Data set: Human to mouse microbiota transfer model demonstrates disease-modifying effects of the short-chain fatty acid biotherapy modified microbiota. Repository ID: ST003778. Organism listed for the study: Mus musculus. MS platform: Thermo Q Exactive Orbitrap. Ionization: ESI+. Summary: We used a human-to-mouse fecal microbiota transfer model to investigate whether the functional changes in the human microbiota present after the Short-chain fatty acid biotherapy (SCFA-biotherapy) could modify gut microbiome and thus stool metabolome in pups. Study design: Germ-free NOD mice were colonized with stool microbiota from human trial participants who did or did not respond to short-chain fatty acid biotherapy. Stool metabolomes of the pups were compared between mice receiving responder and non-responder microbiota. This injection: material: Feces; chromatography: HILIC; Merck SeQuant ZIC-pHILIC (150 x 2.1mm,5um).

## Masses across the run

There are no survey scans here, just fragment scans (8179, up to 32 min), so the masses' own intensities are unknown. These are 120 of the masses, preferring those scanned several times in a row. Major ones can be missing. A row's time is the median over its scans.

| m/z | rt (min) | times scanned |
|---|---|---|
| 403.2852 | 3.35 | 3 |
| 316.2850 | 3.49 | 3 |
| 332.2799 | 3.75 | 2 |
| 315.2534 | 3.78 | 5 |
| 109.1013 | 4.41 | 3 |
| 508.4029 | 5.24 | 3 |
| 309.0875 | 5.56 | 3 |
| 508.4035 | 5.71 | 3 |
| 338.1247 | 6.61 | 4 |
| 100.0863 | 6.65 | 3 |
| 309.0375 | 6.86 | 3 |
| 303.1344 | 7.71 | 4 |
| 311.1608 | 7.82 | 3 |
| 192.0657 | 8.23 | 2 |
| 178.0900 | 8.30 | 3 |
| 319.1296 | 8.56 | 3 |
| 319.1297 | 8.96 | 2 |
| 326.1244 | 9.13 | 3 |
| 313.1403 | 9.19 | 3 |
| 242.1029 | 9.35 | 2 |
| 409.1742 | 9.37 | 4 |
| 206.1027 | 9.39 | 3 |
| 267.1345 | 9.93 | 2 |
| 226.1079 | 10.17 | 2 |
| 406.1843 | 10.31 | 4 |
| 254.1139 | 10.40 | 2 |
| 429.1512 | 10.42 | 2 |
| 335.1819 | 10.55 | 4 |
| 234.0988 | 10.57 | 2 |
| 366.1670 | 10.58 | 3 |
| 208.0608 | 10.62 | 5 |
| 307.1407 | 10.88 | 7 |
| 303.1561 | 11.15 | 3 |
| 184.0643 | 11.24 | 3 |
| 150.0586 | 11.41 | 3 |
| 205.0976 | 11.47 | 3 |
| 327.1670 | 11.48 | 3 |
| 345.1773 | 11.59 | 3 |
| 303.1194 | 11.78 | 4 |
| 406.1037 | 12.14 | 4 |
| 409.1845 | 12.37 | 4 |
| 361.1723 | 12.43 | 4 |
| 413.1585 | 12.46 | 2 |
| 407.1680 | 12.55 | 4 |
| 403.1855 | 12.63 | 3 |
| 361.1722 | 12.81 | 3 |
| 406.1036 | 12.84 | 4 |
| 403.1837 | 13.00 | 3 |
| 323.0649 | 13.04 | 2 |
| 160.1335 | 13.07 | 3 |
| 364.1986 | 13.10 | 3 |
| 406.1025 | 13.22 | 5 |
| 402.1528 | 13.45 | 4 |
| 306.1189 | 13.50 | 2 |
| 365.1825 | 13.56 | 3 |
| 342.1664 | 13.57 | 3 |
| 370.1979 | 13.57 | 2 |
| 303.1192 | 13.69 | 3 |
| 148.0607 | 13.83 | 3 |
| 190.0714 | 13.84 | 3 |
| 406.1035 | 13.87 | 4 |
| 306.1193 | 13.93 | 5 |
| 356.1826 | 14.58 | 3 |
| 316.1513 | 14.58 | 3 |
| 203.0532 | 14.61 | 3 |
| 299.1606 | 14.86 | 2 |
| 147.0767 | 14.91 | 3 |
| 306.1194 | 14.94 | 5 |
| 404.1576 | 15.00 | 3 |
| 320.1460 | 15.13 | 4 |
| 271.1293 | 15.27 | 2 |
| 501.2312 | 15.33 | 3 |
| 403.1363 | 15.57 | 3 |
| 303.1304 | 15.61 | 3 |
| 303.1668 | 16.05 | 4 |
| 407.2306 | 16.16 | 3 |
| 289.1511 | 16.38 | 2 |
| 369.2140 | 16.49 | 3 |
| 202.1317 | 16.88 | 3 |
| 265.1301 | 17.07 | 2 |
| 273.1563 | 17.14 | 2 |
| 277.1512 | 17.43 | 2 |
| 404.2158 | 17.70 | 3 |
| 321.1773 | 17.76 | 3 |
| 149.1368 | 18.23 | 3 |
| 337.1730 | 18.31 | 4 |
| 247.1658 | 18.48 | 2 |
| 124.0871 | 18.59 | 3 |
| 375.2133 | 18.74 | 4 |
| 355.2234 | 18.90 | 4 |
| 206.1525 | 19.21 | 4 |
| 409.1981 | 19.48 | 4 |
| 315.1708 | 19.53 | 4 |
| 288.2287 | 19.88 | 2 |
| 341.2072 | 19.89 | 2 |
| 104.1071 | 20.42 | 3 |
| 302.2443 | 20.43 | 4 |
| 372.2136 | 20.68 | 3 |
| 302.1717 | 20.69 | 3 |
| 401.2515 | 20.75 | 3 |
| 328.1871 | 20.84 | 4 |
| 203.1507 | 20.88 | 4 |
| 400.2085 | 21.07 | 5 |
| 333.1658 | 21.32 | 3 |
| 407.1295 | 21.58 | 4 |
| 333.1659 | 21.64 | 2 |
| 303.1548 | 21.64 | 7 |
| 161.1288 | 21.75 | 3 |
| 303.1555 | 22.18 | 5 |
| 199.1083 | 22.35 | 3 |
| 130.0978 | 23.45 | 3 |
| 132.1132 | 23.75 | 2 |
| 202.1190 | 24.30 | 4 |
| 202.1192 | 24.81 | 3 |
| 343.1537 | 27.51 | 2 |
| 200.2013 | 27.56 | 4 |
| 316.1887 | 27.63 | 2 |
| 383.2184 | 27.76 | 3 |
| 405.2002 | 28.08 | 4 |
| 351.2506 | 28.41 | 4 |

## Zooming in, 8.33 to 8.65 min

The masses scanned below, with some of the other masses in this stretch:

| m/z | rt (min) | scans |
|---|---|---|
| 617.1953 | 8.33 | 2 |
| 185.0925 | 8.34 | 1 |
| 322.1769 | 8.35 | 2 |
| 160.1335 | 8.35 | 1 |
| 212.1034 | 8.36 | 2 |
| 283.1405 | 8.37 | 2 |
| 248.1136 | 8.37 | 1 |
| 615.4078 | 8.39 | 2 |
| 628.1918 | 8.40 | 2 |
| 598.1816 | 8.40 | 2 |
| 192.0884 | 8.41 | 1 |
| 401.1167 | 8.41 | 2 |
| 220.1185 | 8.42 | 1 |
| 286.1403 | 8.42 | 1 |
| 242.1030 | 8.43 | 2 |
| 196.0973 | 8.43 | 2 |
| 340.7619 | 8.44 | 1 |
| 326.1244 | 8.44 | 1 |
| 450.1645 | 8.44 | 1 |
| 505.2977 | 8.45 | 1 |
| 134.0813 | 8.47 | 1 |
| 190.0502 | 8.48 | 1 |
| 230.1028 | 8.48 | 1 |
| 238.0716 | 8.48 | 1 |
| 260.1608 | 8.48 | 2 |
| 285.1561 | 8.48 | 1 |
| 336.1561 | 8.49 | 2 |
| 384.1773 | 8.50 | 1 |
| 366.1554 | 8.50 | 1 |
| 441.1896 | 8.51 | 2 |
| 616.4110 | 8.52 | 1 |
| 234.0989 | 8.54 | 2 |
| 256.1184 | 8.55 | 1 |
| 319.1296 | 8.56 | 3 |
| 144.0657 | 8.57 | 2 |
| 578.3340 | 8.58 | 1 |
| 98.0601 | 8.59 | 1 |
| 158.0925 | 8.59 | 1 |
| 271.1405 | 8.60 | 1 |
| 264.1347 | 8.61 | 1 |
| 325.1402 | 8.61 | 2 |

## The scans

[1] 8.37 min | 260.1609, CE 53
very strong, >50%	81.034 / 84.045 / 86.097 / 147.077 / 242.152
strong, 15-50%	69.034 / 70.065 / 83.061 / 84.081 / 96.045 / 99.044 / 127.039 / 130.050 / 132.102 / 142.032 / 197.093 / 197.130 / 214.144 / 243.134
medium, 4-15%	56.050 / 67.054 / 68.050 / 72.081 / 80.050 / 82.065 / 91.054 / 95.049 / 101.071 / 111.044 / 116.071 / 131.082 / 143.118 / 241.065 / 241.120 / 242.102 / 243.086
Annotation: Likely formula C11H21N3O4 ([M+H]+, ion C11H22N3O4+). (p = 0.92). Class: Carboxylic acids and derivatives.
Structure candidates for C11H21N3O4 [M+H]+, most likely first: Gln-Ile, CCC(C)C(NC(=O)C(N)CCC(N)=O)C(=O)O 0.06; Gln-Leu, CC(C)CC(NC(=O)C(N)CCC(N)=O)C(=O)O 0.05; not listed 0.89
Peaks: 56.050 = C3H6N+; 67.054 = C5H7+; 68.050 = C4H6N+; 69.034 = C4H5O+; 70.065 = C4H8N+; 72.081 = C4H10N+; 80.050 = C5H6N+; 81.034 = C5H5O+; 82.065 = C5H8N+; 83.061 = C4H7N2+; 84.045 = C4H6NO+; 84.081 = C5H10N+; 86.097 = C5H12N+; 91.054 = C7H7+; 95.049 = C6H7O+; 96.045 = C5H6NO+; 99.044 = C5H7O2+; 101.071 = C4H9N2O+; 111.044 = C6H7O2+; 116.071 = C5H10NO2+; 127.039 = C6H7O3+; 130.050 = C5H8NO3+; 131.082 = C5H11N2O2+; 132.102 = C6H14NO2+; 143.118 = C7H15N2O+; 147.077 = C5H11N2O3+; 197.093 = C9H13N2O3+; 197.130 = C10H17N2O2+; 243.134 = C11H19N2O4+

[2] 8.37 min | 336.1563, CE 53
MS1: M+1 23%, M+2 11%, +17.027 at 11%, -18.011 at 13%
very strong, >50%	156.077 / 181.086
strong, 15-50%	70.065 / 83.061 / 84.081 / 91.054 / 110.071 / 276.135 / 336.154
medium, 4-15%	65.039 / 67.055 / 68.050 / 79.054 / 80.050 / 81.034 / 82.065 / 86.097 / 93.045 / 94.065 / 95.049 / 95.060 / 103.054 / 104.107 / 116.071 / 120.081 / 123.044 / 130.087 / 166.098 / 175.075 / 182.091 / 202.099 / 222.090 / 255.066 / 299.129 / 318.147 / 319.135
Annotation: Likely formula C16H21N3O5 ([M+H]+, ion C16H22N3O5+). (p = 0.85).
Peaks: 65.039 = C5H5+; 67.055 = C5H7+; 68.050 = C4H6N+; 70.065 = C4H8N+; 79.054 = C6H7+; 80.050 = C5H6N+; 81.034 = C5H5O+; 82.065 = C5H8N+; 83.061 = C4H7N2+; 84.081 = C5H10N+; 86.097 = C5H12N+; 91.054 = C7H7+; 93.045 = C5H5N2+; 94.065 = C6H8N+; 95.049 = C6H7O+; 95.060 = C5H7N2+; 103.054 = C8H7+; 104.107 = C5H14NO+; 110.071 = C5H8N3+; 116.071 = C5H10NO2+; 120.081 = C8H10N+; 123.044 = C7H7O2+; 130.087 = C6H12NO2+; 156.077 = C6H10N3O2+; 166.098 = C8H12N3O+; 175.075 = C11H11O2+; 181.086 = C10H13O3+; 222.090 = C12H14O4+•; 276.135 = C14H18N3O3+; 336.154 = precursor

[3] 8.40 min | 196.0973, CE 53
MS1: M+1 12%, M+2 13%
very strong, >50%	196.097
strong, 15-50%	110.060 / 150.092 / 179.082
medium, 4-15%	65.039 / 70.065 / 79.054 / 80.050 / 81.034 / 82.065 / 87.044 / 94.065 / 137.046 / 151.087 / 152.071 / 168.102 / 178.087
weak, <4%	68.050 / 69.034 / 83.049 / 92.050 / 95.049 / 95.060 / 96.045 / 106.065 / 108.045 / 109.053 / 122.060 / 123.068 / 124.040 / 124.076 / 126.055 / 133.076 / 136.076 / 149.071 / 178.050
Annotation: Best ion formula, uncertain: C10H14NO3+. (p = 0.87).
Peaks: 65.039 = C5H5+; 68.050 = C4H6N+; 69.034 = C4H5O+; 70.065 = C4H8N+; 79.054 = C6H7+; 80.050 = C5H6N+; 81.034 = C5H5O+; 82.065 = C5H8N+; 83.049 = C5H7O+; 87.044 = C4H7O2+; 92.050 = C6H6N+; 94.065 = C6H8N+; 95.049 = C6H7O+; 96.045 = C5H6NO+; 106.065 = C7H8N+; 108.045 = C6H6NO+; 109.053 = C6H7NO+•; 110.060 = C6H8NO+; 122.060 = C7H8NO+; 123.068 = C7H9NO+•; 124.040 = C6H6NO2+; 124.076 = C7H10NO+; 126.055 = C6H8NO2+; 136.076 = C8H10NO+; 150.092 = C9H12NO+; 152.071 = C8H10NO2+; 168.102 = C9H14NO2+; 178.087 = C10H12NO2+; 196.097 = precursor

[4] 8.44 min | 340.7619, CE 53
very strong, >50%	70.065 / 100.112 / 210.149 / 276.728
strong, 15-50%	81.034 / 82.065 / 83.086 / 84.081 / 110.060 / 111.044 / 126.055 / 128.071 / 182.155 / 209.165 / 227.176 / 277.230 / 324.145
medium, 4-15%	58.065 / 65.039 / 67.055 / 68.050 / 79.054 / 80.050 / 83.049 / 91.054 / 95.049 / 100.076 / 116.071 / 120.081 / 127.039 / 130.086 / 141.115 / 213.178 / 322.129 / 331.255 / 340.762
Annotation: Fragments with one fitting formula: 130.086 C6H12NO2+, 128.071 C6H10NO2+, 127.039 C6H7O3+, 126.055 C6H8NO2+, 120.081 C8H10N+, 116.071 C5H10NO2+, 111.044 C6H7O2+, 110.060 C6H8NO+, 100.112 C6H14N+, 100.076 C5H10NO+, 95.049 C6H7O+, 91.054 C7H7+, 84.081 C5H10N+, 83.086 C6H11+, 83.049 C5H7O+, 82.065 C5H8N+, 81.034 C5H5O+, 80.050 C5H6N+, 79.054 C6H7+, 70.065 C4H8N+, 68.050 C4H6N+, 67.055 C5H7+, 65.039 C5H5+, 58.065 C3H8N+. No formula scored well. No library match. The spectrum may be mixed.

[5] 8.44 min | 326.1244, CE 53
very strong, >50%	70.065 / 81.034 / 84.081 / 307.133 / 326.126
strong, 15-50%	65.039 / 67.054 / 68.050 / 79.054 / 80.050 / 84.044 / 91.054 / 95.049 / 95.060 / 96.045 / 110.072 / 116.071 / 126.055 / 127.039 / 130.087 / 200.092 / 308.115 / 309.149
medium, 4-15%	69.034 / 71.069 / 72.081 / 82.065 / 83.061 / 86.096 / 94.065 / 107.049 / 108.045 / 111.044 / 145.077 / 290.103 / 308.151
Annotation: Fragments with one fitting formula: 145.077 C9H9N2+, 130.087 C6H12NO2+, 127.039 C6H7O3+, 126.055 C6H8NO2+, 116.071 C5H10NO2+, 111.044 C6H7O2+, 110.072 C5H8N3+, 108.045 C6H6NO+, 107.049 C7H7O+, 96.045 C5H6NO+, 95.060 C5H7N2+, 95.049 C6H7O+, 94.065 C6H8N+, 91.054 C7H7+, 86.096 C5H12N+, 84.081 C5H10N+, 84.044 C4H6NO+, 83.061 C4H7N2+, 82.065 C5H8N+, 81.034 C5H5O+, 80.050 C5H6N+, 79.054 C6H7+, 72.081 C4H10N+, 70.065 C4H8N+, 69.034 C4H5O+, 68.050 C4H6N+, 67.054 C5H7+, 65.039 C5H5+. No formula scored well. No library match. The spectrum may be mixed.

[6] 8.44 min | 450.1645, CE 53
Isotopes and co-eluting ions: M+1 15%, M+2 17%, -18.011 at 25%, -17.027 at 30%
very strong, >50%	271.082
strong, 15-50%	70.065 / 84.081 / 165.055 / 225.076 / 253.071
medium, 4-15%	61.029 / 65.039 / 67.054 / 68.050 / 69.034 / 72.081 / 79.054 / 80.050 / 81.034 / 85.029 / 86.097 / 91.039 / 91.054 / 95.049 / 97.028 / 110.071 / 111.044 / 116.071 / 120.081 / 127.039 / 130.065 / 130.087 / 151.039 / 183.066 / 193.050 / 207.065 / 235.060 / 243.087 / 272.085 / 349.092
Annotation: Fragments with one fitting formula: 130.087 C6H12NO2+, 127.039 C6H7O3+, 120.081 C8H10N+, 116.071 C5H10NO2+, 111.044 C6H7O2+, 110.071 C5H8N3+, 97.028 C5H5O2+, 95.049 C6H7O+, 91.054 C7H7+, 91.039 C3H7O3+, 86.097 C5H12N+, 85.029 C4H5O2+, 84.081 C5H10N+, 81.034 C5H5O+, 80.050 C5H6N+, 79.054 C6H7+, 72.081 C4H10N+, 70.065 C4H8N+, 69.034 C4H5O+, 67.054 C5H7+, 65.039 C5H5+, 61.029 C2H5O2+. Tentative formulas, best first: C17H29N3O9P+ 0.25; C15H32NO12S+ 0.13. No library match.

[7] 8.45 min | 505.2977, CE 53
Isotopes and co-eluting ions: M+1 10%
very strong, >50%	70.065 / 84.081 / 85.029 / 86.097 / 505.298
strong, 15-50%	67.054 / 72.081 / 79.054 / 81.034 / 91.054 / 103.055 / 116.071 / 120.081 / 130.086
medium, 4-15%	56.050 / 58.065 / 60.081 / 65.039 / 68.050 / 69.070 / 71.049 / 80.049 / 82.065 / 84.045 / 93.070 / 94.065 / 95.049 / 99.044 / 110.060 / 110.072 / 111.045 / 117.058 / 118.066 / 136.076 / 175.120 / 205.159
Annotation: Fragments with one fitting formula: 136.076 C8H10NO+, 130.086 C6H12NO2+, 120.081 C8H10N+, 118.066 C8H8N+, 116.071 C5H10NO2+, 111.045 C6H7O2+, 110.072 C5H8N3+, 110.060 C6H8NO+, 103.055 C8H7+, 99.044 C5H7O2+, 95.049 C6H7O+, 94.065 C6H8N+, 93.070 C7H9+, 91.054 C7H7+, 86.097 C5H12N+, 85.029 C4H5O2+, 84.081 C5H10N+, 84.045 C4H6NO+, 82.065 C5H8N+, 81.034 C5H5O+, 80.049 C5H6N+, 79.054 C6H7+, 72.081 C4H10N+, 71.049 C4H7O+, 70.065 C4H8N+, 69.070 C5H9+, 68.050 C4H6N+, 67.054 C5H7+, 65.039 C5H5+, 60.081 C3H10N+, 58.065 C3H8N+, 56.050 C3H6N+. Tentative formulas, best first: C20H45N2O12+ 0.11. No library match.

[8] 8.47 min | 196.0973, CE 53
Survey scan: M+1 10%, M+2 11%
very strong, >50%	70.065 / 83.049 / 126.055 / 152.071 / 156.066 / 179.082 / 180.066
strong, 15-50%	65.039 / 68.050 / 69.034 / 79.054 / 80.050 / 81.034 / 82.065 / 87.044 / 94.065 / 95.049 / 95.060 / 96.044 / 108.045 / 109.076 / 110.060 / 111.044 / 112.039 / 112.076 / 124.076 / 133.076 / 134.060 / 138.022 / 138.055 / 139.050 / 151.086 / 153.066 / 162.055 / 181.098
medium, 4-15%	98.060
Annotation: Best ion formula, uncertain: C10H14NO3+. (p = 0.82).
Structure candidates for C10H13NO3 [M+H]+, most likely first: C=CC1C(O)NC=C2C(=O)OCCC21 0.19; 3-methoxy-5-(2-methyl-1,3-dioxolan-2-yl)pyridine, COc1cncc(C2(C)OCCO2)c1 0.04; not listed 0.77
Peaks: 65.039 = C5H5+; 68.050 = C4H6N+; 69.034 = C4H5O+; 70.065 = C4H8N+; 79.054 = C6H7+; 80.050 = C5H6N+; 81.034 = C5H5O+; 82.065 = C5H8N+; 83.049 = C5H7O+; 87.044 = C4H7O2+; 94.065 = C6H8N+; 95.049 = C6H7O+; 96.044 = C5H6NO+; 98.060 = C5H8NO+; 108.045 = C6H6NO+; 110.060 = C6H8NO+; 111.044 = C6H7O2+; 112.039 = C5H6NO2+; 112.076 = C6H10NO+; 124.076 = C7H10NO+; 126.055 = C6H8NO2+; 134.060 = C8H8NO+; 138.055 = C7H8NO2+; 152.071 = C8H10NO2+; 156.066 = C7H10NO3+; 162.055 = C9H8NO2+; 180.066 = C9H10NO3+

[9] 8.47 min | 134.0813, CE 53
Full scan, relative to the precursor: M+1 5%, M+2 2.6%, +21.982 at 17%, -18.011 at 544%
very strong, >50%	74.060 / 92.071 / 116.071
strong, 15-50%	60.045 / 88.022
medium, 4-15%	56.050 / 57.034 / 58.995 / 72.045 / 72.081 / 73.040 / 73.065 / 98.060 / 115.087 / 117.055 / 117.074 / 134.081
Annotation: Likely formula C5H11NO3 ([M+H]+, ion C5H12NO3+). (p = 0.96). Class: Carboxylic acids and derivatives.
Structure candidates for C5H11NO3 [M+H]+, most likely first: N-(1,1-dihydroxypropan-2-yl)acetamide, CC(=O)NC(C)C(O)O 0.35; N-(2,3-dihydroxypropyl)acetamide, CC(=O)NCC(O)CO 0.04; not listed 0.61
Peaks: 56.050 = C3H6N+; 57.034 = C3H5O+; 60.045 = C2H6NO+; 72.045 = C3H6NO+; 72.081 = C4H10N+; 73.065 = C4H9O+; 74.060 = C3H8NO+; 92.071 = C3H10NO2+; 98.060 = C5H8NO+; 116.071 = C5H10NO2+; 117.055 = C5H9O3+; 134.081 = precursor

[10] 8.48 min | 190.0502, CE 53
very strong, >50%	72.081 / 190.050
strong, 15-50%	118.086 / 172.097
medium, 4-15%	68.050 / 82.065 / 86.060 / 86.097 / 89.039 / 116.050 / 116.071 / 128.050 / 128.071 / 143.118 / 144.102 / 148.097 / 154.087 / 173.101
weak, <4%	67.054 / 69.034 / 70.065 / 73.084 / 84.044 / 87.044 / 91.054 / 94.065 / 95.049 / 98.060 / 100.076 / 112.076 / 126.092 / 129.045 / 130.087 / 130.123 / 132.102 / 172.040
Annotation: Fragments with one fitting formula: 129.045 C8H5N2+, 128.071 C6H10NO2+, 128.050 C9H6N+, 116.071 C5H10NO2+, 116.050 C8H6N+, 112.076 C6H10NO+, 95.049 C6H7O+, 89.039 C7H5+, 68.050 C4H6N+. No formula scored well. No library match. The spectrum may be mixed.

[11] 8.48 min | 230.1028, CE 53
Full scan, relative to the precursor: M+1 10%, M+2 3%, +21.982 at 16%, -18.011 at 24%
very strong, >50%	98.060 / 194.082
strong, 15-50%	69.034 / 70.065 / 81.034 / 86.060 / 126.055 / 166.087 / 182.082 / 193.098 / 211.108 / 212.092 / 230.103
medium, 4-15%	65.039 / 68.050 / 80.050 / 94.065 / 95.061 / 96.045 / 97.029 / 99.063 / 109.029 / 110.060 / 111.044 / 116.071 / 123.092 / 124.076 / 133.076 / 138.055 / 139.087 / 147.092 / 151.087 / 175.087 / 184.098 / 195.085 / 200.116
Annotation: Composition C10H16NO5+; not identified further. (p = 1.00).
Structure candidates for C10H17NO6 [M+H-H2O]+, most likely first: 1-[(2,3,4,5-tetrahydroxyoxan-2-yl)methyl]pyrrolidin-2-one, O=C1CCCN1CC1(O)OCC(O)C(O)C1O 0.21; O=C1CCCN1CC1(O)OC(CO)C(O)C1O (in silico) 0.08; not listed 0.71
Peaks: 65.039 = C5H5+; 68.050 = C4H6N+; 69.034 = C4H5O+; 70.065 = C4H8N+; 80.050 = C5H6N+; 81.034 = C5H5O+; 86.060 = C4H8NO+; 94.065 = C6H8N+; 96.045 = C5H6NO+; 97.029 = C5H5O2+; 98.060 = C5H8NO+; 109.029 = C6H5O2+; 110.060 = C6H8NO+; 111.044 = C6H7O2+; 116.071 = C5H10NO2+; 124.076 = C7H10NO+; 126.055 = C6H8NO2+; 138.055 = C7H8NO2+; 166.087 = C9H12NO2+; 182.082 = C9H12NO3+; 184.098 = C9H14NO3+; 194.082 = C10H12NO3+; 212.092 = C10H14NO4+; 230.103 = precursor

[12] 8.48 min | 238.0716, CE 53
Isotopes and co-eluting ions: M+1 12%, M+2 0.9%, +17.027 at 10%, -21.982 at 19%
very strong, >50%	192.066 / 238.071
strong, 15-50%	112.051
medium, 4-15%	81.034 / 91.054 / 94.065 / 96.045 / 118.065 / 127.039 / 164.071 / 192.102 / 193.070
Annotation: Best ion formula, uncertain: C11H12NO5+. (p = 0.82).
Peaks: 81.034 = C5H5O+; 91.054 = C7H7+; 94.065 = C6H8N+; 96.045 = C5H6NO+; 118.065 = C8H8N+; 127.039 = C6H7O3+; 164.071 = C9H10NO2+; 192.066 = C10H10NO3+; 238.071 = precursor

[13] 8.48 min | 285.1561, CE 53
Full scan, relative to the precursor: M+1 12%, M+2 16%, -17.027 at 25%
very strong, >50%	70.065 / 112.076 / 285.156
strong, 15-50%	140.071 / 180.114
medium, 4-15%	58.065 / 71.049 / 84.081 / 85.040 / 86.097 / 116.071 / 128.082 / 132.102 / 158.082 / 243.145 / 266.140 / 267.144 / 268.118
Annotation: Likely formula C12H20N4O4 ([M+H]+, ion C12H21N4O4+). (p = 0.77).
Peaks: 58.065 = C3H8N+; 70.065 = C4H8N+; 71.049 = C4H7O+; 84.081 = C5H10N+; 85.040 = C3H5N2O+; 86.097 = C5H12N+; 112.076 = C6H10NO+; 116.071 = C5H10NO2+; 128.082 = C5H10N3O+; 132.102 = C6H14NO2+; 140.071 = C7H10NO2+; 158.082 = C7H12NO3+; 180.114 = C9H14N3O+; 243.145 = C10H19N4O3+; 285.156 = precursor

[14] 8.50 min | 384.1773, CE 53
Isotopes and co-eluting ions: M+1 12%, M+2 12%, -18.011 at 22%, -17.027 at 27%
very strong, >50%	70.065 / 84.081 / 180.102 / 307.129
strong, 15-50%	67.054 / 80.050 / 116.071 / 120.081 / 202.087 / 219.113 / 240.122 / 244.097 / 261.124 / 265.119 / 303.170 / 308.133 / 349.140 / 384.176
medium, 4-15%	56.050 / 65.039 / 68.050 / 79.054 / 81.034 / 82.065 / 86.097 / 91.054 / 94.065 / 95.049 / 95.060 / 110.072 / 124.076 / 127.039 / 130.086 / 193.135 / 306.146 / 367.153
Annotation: Best formula C17H25N3O7 as [M+H]+; not identified further.
Peaks: 56.050 = C3H6N+; 65.039 = C5H5+; 67.054 = C5H7+; 68.050 = C4H6N+; 70.065 = C4H8N+; 79.054 = C6H7+; 80.050 = C5H6N+; 81.034 = C5H5O+; 82.065 = C5H8N+; 84.081 = C5H10N+; 86.097 = C5H12N+; 91.054 = C7H7+; 94.065 = C6H8N+; 95.049 = C6H7O+; 95.060 = C5H7N2+; 110.072 = C5H8N3+; 116.071 = C5H10NO2+; 120.081 = C8H10N+; 124.076 = C7H10NO+; 127.039 = C6H7O3+; 130.086 = C6H12NO2+; 180.102 = C10H14NO2+; 193.135 = C11H17N2O+; 202.087 = C12H12NO2+; 219.113 = C12H15N2O2+; 244.097 = C14H14NO3+; 261.124 = C14H17N2O3+; 265.119 = C13H17N2O4+; 306.146 = C15H20N3O4+; 307.129 = C15H19N2O5+; 349.140 = C17H21N2O6+; 384.176 = precursor

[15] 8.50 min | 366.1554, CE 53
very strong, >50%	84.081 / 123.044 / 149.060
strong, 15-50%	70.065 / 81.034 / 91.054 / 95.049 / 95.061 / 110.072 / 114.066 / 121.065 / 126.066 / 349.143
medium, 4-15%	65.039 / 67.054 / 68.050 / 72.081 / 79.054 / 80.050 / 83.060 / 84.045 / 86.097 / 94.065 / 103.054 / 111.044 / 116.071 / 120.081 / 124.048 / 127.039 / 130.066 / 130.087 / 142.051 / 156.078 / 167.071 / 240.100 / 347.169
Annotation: Best ion formula, uncertain: C18H24NO7+. (p = 0.83) The spectrum may be mixed.
Peaks: 65.039 = C5H5+; 67.054 = C5H7+; 68.050 = C4H6N+; 70.065 = C4H8N+; 72.081 = C4H10N+; 79.054 = C6H7+; 80.050 = C5H6N+; 81.034 = C5H5O+; 84.045 = C4H6NO+; 84.081 = C5H10N+; 86.097 = C5H12N+; 91.054 = C7H7+; 94.065 = C6H8N+; 95.049 = C6H7O+; 103.054 = C8H7+; 111.044 = C6H7O2+; 116.071 = C5H10NO2+; 120.081 = C8H10N+; 121.065 = C8H9O+; 123.044 = C7H7O2+; 127.039 = C6H7O3+; 130.066 = C9H8N+; 130.087 = C6H12NO2+; 142.051 = C6H8NO3+; 149.060 = C9H9O2+; 167.071 = C9H11O3+

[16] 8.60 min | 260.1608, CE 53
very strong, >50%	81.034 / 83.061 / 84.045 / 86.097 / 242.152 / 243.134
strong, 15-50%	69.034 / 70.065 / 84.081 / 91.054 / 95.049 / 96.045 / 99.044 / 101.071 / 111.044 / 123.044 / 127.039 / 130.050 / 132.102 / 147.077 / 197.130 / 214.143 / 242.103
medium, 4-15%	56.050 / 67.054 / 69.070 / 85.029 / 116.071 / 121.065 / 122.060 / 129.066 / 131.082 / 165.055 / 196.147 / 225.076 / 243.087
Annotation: Likely formula C11H21N3O4 ([M+H]+, ion C11H22N3O4+). (p = 0.91).
Structure candidates for C11H21N3O4 [M+H]+, most likely first: Gln-Ile, CCC(C)C(NC(=O)C(N)CCC(N)=O)C(=O)O 0.15; Gln-Leu, CC(C)CC(NC(=O)C(N)CCC(N)=O)C(=O)O 0.04; not listed 0.81
Peaks: 56.050 = C3H6N+; 67.054 = C5H7+; 69.034 = C4H5O+; 69.070 = C5H9+; 70.065 = C4H8N+; 81.034 = C5H5O+; 83.061 = C4H7N2+; 84.045 = C4H6NO+; 84.081 = C5H10N+; 85.029 = C4H5O2+; 86.097 = C5H12N+; 91.054 = C7H7+; 95.049 = C6H7O+; 96.045 = C5H6NO+; 99.044 = C5H7O2+; 101.071 = C4H9N2O+; 111.044 = C6H7O2+; 116.071 = C5H10NO2+; 121.065 = C8H9O+; 122.060 = C7H8NO+; 123.044 = C7H7O2+; 127.039 = C6H7O3+; 129.066 = C5H9N2O2+; 130.050 = C5H8NO3+; 131.082 = C5H11N2O2+; 132.102 = C6H14NO2+; 147.077 = C5H11N2O3+; 197.130 = C10H17N2O2+; 243.134 = C11H19N2O4+

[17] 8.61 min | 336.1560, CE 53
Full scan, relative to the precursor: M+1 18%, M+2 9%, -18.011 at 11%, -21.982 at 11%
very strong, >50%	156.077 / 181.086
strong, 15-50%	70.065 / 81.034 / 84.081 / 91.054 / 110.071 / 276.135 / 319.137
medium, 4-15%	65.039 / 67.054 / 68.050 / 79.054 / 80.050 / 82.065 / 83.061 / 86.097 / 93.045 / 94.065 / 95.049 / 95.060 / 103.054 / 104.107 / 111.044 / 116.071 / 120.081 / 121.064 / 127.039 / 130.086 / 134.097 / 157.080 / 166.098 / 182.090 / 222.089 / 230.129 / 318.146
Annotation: Likely formula C16H21N3O5 ([M+H]+, ion C16H22N3O5+). (p = 0.85).
Peaks: 65.039 = C5H5+; 67.054 = C5H7+; 68.050 = C4H6N+; 70.065 = C4H8N+; 79.054 = C6H7+; 80.050 = C5H6N+; 81.034 = C5H5O+; 82.065 = C5H8N+; 83.061 = C4H7N2+; 84.081 = C5H10N+; 86.097 = C5H12N+; 91.054 = C7H7+; 93.045 = C5H5N2+; 94.065 = C6H8N+; 95.049 = C6H7O+; 95.060 = C5H7N2+; 103.054 = C8H7+; 104.107 = C5H14NO+; 110.071 = C5H8N3+; 111.044 = C6H7O2+; 116.071 = C5H10NO2+; 120.081 = C8H10N+; 121.064 = C8H9O+; 127.039 = C6H7O3+; 130.086 = C6H12NO2+; 134.097 = C9H12N+; 156.077 = C6H10N3O2+; 166.098 = C8H12N3O+; 181.086 = C10H13O3+; 230.129 = C13H16N3O+; 276.135 = C14H18N3O3+; 318.146 = C16H20N3O4+

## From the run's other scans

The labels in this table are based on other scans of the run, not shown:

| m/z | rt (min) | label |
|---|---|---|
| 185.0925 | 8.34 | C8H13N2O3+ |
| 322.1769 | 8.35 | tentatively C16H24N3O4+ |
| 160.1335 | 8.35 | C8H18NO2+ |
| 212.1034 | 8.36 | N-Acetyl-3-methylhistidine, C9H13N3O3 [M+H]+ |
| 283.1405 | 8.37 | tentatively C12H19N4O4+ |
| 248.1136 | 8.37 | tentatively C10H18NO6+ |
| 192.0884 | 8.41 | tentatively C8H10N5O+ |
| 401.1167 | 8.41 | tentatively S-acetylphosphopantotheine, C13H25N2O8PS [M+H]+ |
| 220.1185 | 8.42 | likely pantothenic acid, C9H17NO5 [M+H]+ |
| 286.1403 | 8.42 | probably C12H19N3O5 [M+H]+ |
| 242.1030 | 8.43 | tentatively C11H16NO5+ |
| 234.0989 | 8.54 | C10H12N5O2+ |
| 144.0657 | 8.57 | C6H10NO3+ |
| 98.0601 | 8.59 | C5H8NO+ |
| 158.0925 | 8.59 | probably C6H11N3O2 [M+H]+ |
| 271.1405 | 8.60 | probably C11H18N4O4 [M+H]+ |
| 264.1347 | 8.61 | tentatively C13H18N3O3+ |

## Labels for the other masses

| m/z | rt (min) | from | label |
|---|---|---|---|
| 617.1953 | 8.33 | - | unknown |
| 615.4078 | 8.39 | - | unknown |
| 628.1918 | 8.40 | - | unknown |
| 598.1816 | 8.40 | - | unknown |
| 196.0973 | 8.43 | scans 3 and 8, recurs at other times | tentatively C10H14NO3+ (perhaps background, or a peak's tail) |
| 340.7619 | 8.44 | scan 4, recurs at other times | unknown (perhaps background, or a peak's tail) |
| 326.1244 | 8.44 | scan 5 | unknown |
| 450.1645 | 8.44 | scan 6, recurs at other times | unknown (perhaps background, or a peak's tail) |
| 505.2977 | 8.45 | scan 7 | unknown |
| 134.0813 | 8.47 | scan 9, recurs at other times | probably C5H11NO3 [M+H]+ (perhaps background, or a peak's tail) |
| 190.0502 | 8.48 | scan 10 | unknown |
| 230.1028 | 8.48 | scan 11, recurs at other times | C10H16NO5+ (perhaps background, or a peak's tail) |
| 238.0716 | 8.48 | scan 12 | tentatively C11H12NO5+ |
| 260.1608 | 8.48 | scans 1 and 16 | probably C11H21N3O4 [M+H]+ |
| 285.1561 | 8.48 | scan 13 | probably C12H20N4O4 [M+H]+ |
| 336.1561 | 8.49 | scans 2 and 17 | probably C16H21N3O5 [M+H]+ |
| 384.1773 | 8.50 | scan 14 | probably C17H25N3O7 [M+H]+ |
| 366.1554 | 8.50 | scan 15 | tentatively C18H24NO7+ (the spectrum may be mixed) |
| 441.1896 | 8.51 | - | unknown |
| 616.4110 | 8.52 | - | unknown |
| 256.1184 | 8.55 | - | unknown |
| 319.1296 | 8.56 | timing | probably [M+H-NH3]+ of the molecule that gives 336.1561 (C16H21N3O5) |
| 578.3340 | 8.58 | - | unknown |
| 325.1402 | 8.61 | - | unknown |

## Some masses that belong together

- At 8.49 min, 2 masses probably come from one molecule, C16H21N3O5: 336.1561 [M+H]+ and 319.1296 [M+H-NH3]+.